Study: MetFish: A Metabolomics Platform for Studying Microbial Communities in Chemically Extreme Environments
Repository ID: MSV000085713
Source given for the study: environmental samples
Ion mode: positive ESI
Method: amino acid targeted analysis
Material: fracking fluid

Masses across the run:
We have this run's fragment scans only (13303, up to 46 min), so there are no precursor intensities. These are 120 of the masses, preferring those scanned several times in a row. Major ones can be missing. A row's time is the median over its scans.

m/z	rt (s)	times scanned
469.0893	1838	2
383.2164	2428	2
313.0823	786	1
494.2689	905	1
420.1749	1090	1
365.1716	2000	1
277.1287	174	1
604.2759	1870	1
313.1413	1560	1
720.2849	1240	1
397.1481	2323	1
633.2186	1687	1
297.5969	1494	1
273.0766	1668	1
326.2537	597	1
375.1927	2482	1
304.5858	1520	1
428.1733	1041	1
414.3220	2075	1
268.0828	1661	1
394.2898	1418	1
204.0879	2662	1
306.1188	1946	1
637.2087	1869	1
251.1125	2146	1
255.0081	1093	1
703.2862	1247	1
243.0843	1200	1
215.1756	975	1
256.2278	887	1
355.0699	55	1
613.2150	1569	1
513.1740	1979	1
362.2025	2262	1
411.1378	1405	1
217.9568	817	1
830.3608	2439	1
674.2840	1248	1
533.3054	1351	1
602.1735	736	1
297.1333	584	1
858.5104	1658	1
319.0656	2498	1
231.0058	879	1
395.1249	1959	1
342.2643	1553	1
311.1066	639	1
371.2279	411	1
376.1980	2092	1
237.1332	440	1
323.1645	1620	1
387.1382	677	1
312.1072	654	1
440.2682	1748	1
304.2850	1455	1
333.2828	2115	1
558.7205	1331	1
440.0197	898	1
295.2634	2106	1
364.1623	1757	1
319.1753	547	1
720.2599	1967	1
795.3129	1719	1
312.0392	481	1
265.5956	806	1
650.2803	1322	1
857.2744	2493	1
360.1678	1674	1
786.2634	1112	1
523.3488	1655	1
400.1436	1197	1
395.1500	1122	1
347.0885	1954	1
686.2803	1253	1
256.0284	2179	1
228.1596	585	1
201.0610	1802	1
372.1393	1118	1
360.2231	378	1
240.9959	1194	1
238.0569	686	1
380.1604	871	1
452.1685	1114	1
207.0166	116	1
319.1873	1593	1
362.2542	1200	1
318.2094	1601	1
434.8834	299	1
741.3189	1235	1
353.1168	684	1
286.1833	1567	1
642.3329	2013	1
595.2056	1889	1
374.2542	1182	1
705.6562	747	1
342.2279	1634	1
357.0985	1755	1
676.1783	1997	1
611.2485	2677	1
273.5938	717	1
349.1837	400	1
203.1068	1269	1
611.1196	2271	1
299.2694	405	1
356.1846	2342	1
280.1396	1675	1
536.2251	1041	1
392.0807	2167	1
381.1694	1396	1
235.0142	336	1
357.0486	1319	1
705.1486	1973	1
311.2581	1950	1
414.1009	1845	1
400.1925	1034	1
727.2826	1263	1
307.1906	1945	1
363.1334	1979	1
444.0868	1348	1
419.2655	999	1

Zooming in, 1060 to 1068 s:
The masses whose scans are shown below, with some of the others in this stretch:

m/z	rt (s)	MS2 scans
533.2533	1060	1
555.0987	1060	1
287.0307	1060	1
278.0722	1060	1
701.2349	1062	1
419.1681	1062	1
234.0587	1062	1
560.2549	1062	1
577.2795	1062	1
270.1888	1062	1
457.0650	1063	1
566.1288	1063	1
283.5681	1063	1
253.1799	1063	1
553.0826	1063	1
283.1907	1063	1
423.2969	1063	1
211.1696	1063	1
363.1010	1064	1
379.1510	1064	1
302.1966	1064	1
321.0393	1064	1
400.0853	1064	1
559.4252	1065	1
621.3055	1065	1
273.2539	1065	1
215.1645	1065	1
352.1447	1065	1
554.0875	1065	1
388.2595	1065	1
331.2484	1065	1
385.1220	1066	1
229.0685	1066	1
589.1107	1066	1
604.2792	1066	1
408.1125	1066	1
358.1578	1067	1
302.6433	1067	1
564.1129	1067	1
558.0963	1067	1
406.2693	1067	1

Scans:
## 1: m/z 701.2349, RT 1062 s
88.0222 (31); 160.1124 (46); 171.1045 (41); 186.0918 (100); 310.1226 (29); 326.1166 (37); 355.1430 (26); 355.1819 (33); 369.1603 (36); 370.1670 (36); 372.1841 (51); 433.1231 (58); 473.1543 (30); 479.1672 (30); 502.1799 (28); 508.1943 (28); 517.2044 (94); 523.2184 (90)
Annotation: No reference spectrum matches. Tentative formulas, best first: C37H37N2O12+ 0.21. Low-mass fragments fit 160.1124 C11H14N+.

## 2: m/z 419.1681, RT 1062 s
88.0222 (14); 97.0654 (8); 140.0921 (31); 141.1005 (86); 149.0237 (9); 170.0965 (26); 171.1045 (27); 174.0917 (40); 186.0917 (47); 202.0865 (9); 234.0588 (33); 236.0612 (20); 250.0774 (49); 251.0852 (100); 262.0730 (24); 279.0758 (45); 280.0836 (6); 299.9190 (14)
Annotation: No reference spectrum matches. No confident formula. Low-mass fragments fit 97.0654 C6H9O+.

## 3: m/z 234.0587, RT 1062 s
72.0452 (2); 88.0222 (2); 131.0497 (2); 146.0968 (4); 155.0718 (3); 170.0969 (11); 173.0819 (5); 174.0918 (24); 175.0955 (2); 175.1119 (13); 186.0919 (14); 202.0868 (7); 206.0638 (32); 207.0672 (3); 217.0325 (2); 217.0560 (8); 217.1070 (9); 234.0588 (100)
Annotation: Tentative composition C12H12NO2S+. (p = 0.84)

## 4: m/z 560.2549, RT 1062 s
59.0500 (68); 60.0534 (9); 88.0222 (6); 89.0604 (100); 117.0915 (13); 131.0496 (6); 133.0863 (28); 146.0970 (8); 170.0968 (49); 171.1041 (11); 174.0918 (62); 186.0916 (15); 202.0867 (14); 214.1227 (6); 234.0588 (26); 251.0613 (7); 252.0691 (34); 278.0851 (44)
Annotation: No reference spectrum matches. No confident formula. Low-mass fragments fit 146.0970 C10H12N+, 117.0915 C6H13O2+, 89.0604 C4H9O2+, 59.0500 C3H7O+. Often a marker: 89.0604 (polyethylene glycol unit); isomers are possible.

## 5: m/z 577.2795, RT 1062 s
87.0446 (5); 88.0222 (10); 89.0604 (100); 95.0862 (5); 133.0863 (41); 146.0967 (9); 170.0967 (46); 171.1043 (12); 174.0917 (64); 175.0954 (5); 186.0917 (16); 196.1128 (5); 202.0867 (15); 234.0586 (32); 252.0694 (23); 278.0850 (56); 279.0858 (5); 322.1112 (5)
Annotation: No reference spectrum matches. No confident formula. Low-mass fragments fit 146.0967 C10H12N+, 95.0862 C7H11+, 89.0604 C4H9O2+. Often a marker: 89.0604 (polyethylene glycol unit); isomers are possible.

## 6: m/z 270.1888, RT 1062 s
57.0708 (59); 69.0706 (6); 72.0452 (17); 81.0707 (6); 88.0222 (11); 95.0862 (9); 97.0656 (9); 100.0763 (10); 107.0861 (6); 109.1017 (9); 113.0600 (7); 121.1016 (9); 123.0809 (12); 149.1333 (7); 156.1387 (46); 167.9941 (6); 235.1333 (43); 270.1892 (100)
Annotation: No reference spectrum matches. No confident formula. Low-mass fragments fit 123.0809 C8H11O+, 100.0763 C5H10NO+, 95.0862 C7H11+, 72.0452 C3H6NO+, 57.0708 C4H9+.

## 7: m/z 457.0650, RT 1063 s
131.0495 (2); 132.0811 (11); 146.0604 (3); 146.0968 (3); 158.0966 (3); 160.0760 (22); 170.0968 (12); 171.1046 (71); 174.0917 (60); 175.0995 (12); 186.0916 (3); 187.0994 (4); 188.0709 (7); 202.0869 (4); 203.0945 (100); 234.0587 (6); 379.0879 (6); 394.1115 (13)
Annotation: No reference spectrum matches. No confident formula. Low-mass fragments fit 132.0811 C9H10N+.

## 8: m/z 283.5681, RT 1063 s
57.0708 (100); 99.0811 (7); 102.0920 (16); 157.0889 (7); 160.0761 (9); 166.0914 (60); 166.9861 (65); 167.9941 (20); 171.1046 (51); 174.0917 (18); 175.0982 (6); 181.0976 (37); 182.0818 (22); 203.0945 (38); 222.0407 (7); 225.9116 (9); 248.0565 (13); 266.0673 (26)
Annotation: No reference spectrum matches. No confident formula. Low-mass fragments fit 57.0708 C4H9+.

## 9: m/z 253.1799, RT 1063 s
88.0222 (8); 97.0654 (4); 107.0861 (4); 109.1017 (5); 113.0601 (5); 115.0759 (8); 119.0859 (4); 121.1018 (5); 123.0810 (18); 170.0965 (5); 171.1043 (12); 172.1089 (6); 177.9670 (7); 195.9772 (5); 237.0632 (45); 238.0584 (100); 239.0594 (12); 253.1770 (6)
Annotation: C15H25O3+; most likely C15H24O3 as [M+H]+. No structure assigned.

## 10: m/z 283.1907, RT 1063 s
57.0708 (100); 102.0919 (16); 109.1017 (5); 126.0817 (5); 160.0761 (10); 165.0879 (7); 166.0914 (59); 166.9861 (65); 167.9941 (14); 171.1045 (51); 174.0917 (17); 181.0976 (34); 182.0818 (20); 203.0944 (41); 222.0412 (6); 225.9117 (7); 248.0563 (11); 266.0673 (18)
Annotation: Tentative composition C16H27O4+. Some main peaks are unassigned, so the spectrum may be mixed.

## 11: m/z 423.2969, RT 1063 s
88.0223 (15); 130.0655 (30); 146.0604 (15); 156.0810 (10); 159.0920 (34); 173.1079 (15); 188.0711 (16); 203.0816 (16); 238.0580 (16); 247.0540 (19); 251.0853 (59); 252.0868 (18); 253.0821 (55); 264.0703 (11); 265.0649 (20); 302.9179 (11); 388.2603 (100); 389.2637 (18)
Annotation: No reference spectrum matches. No confident formula. Precursor loses H2O + NH3 to 388.2603. Low-mass fragments fit 173.1079 C11H13N2+, 159.0920 C10H11N2+, 156.0810 C11H10N+, 130.0655 C9H8N+. Often a marker: 159.0920 (tryptophan immonium), 130.0655 (indole methylene); isomers are possible.

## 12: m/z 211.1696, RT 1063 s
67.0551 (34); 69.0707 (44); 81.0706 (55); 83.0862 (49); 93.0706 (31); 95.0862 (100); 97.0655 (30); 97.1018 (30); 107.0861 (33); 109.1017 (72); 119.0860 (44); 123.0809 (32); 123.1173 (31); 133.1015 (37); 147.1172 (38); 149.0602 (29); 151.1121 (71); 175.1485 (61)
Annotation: C13H23O2+; most likely C13H22O2 as [M+H]+. No structure assigned. (p = 0.79)

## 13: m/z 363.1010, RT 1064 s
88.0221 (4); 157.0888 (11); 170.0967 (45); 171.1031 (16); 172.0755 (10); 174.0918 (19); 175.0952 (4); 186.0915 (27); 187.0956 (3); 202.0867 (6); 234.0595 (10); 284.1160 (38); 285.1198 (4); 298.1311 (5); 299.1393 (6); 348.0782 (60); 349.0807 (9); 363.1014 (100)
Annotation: C17H19N2O5S+; most likely C17H18N2O5S as [M+H]+. No structure assigned. (p = 0.71).
Structure candidates, most likely first: CN(C)c1cccc2c(S(=O)(=O)N3C(=O)CCC3C(=O)O)cccc12 as [M+H]+ (in silico) (6%) | CN(C)c1cccc2c(S(=O)(=O)NC(CCC(=O)O)C(=O)O)cccc12 as [M+H-H2O]+ (5%) | none of these (89%)

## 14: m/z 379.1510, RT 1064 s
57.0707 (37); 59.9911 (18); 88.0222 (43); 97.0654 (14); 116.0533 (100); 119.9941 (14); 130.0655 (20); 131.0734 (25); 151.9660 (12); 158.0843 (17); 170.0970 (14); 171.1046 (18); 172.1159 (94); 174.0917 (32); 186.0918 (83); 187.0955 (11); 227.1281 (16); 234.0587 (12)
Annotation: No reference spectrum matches. Tentative formulas, best first: C19H27N2O2S2+ 0.20. Low-mass fragments fit 130.0655 C9H8N+, 97.0654 C6H9O+, 57.0707 C4H9+. Often a marker: 130.0655 (indole methylene); isomers are possible.

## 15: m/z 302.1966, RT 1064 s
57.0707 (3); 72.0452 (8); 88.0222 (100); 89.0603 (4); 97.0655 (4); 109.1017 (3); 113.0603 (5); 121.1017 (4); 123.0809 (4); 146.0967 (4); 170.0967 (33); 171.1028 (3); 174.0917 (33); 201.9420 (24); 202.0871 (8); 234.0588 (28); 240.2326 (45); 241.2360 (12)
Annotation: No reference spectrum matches. No confident formula. Low-mass fragments fit 72.0452 C3H6NO+.

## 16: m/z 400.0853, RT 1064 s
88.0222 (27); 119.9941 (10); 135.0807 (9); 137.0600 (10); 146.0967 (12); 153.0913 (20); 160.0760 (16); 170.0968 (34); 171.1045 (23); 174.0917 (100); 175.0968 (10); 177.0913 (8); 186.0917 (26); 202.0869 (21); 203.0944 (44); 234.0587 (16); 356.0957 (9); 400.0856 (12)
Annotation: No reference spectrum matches. Tentative formulas, best first: C20H18NO6S+ 0.87. The first would be C20H17NO6S as [M+H]+. Low-mass fragments fit 146.0967 C10H12N+.

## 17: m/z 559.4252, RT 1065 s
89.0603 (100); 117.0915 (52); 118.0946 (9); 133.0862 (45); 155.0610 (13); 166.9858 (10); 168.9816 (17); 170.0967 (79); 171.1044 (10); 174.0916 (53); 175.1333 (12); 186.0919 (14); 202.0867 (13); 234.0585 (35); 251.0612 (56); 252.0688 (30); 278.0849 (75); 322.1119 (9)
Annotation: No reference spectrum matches. No confident formula. Low-mass fragments fit 117.0915 C6H13O2+, 89.0603 C4H9O2+. Often a marker: 89.0603 (polyethylene glycol unit); isomers are possible.

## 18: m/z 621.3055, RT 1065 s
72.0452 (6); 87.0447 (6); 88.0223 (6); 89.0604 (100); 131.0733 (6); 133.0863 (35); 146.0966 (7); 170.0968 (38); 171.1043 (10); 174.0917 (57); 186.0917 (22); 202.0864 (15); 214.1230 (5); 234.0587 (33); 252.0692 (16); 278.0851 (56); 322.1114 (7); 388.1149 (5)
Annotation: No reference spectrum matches. No confident formula. Low-mass fragments fit 146.0966 C10H12N+, 89.0604 C4H9O2+, 87.0447 C4H7O2+, 72.0452 C3H6NO+. Often a marker: 89.0604 (polyethylene glycol unit); isomers are possible.

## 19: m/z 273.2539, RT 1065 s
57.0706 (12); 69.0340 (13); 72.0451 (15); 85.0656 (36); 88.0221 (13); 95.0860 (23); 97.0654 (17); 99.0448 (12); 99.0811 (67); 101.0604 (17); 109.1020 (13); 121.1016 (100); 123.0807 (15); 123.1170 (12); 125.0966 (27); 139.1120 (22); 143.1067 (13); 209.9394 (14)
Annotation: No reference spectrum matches. Tentative formulas, best first: C15H33N2O2+ 0.53. The first would be C15H32N2O2 as [M+H]+. Low-mass fragments fit 101.0604 C5H9O2+, 99.0811 C6H11O+, 95.0860 C7H11+, 85.0656 C5H9O+, 72.0451 C3H6NO+.

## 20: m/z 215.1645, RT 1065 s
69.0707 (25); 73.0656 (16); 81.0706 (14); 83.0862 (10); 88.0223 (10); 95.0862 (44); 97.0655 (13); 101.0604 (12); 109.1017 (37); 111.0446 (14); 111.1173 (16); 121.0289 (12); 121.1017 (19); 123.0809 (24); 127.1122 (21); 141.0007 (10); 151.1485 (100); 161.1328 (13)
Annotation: C12H23O3+; most likely C12H22O3 as [M+H]+. No structure assigned. (p = 0.95)

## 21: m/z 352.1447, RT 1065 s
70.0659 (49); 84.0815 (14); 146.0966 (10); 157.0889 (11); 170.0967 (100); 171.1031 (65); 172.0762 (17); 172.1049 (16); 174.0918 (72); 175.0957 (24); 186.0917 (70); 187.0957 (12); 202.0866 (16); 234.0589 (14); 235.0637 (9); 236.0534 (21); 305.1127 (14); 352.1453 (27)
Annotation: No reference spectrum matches. No confident formula. Low-mass fragments fit 146.0966 C10H12N+, 84.0815 C5H10N+, 70.0659 C4H8N+. Often a marker: 70.0659 (proline immonium); isomers are possible.

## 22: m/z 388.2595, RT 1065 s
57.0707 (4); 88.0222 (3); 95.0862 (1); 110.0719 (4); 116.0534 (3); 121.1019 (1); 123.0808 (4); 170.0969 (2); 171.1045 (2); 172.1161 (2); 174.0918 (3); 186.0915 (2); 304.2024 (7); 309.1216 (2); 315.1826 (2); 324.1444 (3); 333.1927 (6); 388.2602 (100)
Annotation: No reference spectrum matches. No confident formula. Low-mass fragments fit 123.0808 C8H11O+, 121.1019 C9H13+, 110.0719 C5H8N3+, 95.0862 C7H11+, 57.0707 C4H9+. Often a marker: 110.0719 (histidine immonium); isomers are possible.

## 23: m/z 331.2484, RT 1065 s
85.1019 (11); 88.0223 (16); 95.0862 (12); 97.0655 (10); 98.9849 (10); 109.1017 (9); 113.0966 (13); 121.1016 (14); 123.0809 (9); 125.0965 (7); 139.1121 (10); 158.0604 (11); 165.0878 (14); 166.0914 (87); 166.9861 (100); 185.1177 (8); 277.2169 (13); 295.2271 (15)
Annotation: Tentative composition C18H35O5+. Some main peaks are unassigned, so the spectrum may be mixed.

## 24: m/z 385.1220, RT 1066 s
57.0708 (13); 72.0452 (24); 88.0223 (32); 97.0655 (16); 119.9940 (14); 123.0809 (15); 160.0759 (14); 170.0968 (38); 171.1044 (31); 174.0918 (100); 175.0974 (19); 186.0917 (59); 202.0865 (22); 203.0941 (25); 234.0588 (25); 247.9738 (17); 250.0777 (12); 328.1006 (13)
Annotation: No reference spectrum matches. Tentative formulas, best first: C20H21N2O4S+ 0.63. The first would be C20H20N2O4S as [M+H]+. Low-mass fragments fit 123.0809 C8H11O+, 97.0655 C6H9O+, 72.0452 C3H6NO+, 57.0708 C4H9+.

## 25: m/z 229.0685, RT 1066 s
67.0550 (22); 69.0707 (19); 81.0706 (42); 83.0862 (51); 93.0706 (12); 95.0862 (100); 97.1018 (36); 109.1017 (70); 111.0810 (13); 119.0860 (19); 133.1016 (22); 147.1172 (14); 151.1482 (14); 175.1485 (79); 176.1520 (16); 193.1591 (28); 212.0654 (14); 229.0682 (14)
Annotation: Tentative composition C14H13OS+. This spectrum alone may not be enough to confirm it.

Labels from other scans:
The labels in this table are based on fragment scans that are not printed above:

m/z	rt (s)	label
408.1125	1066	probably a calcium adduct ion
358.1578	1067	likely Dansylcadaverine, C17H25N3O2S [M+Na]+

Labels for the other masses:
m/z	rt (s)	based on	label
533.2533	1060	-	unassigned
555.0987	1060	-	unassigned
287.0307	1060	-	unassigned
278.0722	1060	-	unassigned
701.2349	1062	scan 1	unassigned
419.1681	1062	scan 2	unassigned
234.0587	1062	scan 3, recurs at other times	tentatively C12H12NO2S+ (perhaps background, or a peak's tail)
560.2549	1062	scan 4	unassigned
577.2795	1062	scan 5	unassigned
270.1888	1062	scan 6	unassigned
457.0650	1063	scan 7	unassigned
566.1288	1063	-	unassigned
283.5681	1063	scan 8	unassigned
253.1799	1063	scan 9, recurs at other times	probably C15H24O3 [M+H]+ (perhaps background, or a peak's tail)
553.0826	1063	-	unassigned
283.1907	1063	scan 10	tentatively C16H27O4+ (the spectrum may be mixed)
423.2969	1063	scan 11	unassigned
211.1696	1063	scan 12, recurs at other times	probably C13H22O2 [M+H]+ (perhaps background, or a peak's tail)
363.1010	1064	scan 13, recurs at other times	probably C17H18N2O5S [M+H]+ (perhaps background, or a peak's tail)
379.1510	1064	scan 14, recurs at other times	unassigned (perhaps background, or a peak's tail)
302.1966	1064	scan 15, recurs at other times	unassigned (perhaps background, or a peak's tail)
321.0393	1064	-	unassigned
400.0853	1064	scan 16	unassigned
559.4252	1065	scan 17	unassigned
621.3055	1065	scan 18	unassigned
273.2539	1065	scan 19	unassigned
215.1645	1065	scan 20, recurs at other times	probably C12H22O3 [M+H]+ (perhaps background, or a peak's tail)
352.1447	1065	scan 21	unassigned
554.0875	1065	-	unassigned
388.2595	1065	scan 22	unassigned
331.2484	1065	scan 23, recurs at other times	tentatively C18H35O5+ (the spectrum may be mixed) (perhaps background, or a peak's tail)
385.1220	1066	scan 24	unassigned
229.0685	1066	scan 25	tentatively C14H13OS+
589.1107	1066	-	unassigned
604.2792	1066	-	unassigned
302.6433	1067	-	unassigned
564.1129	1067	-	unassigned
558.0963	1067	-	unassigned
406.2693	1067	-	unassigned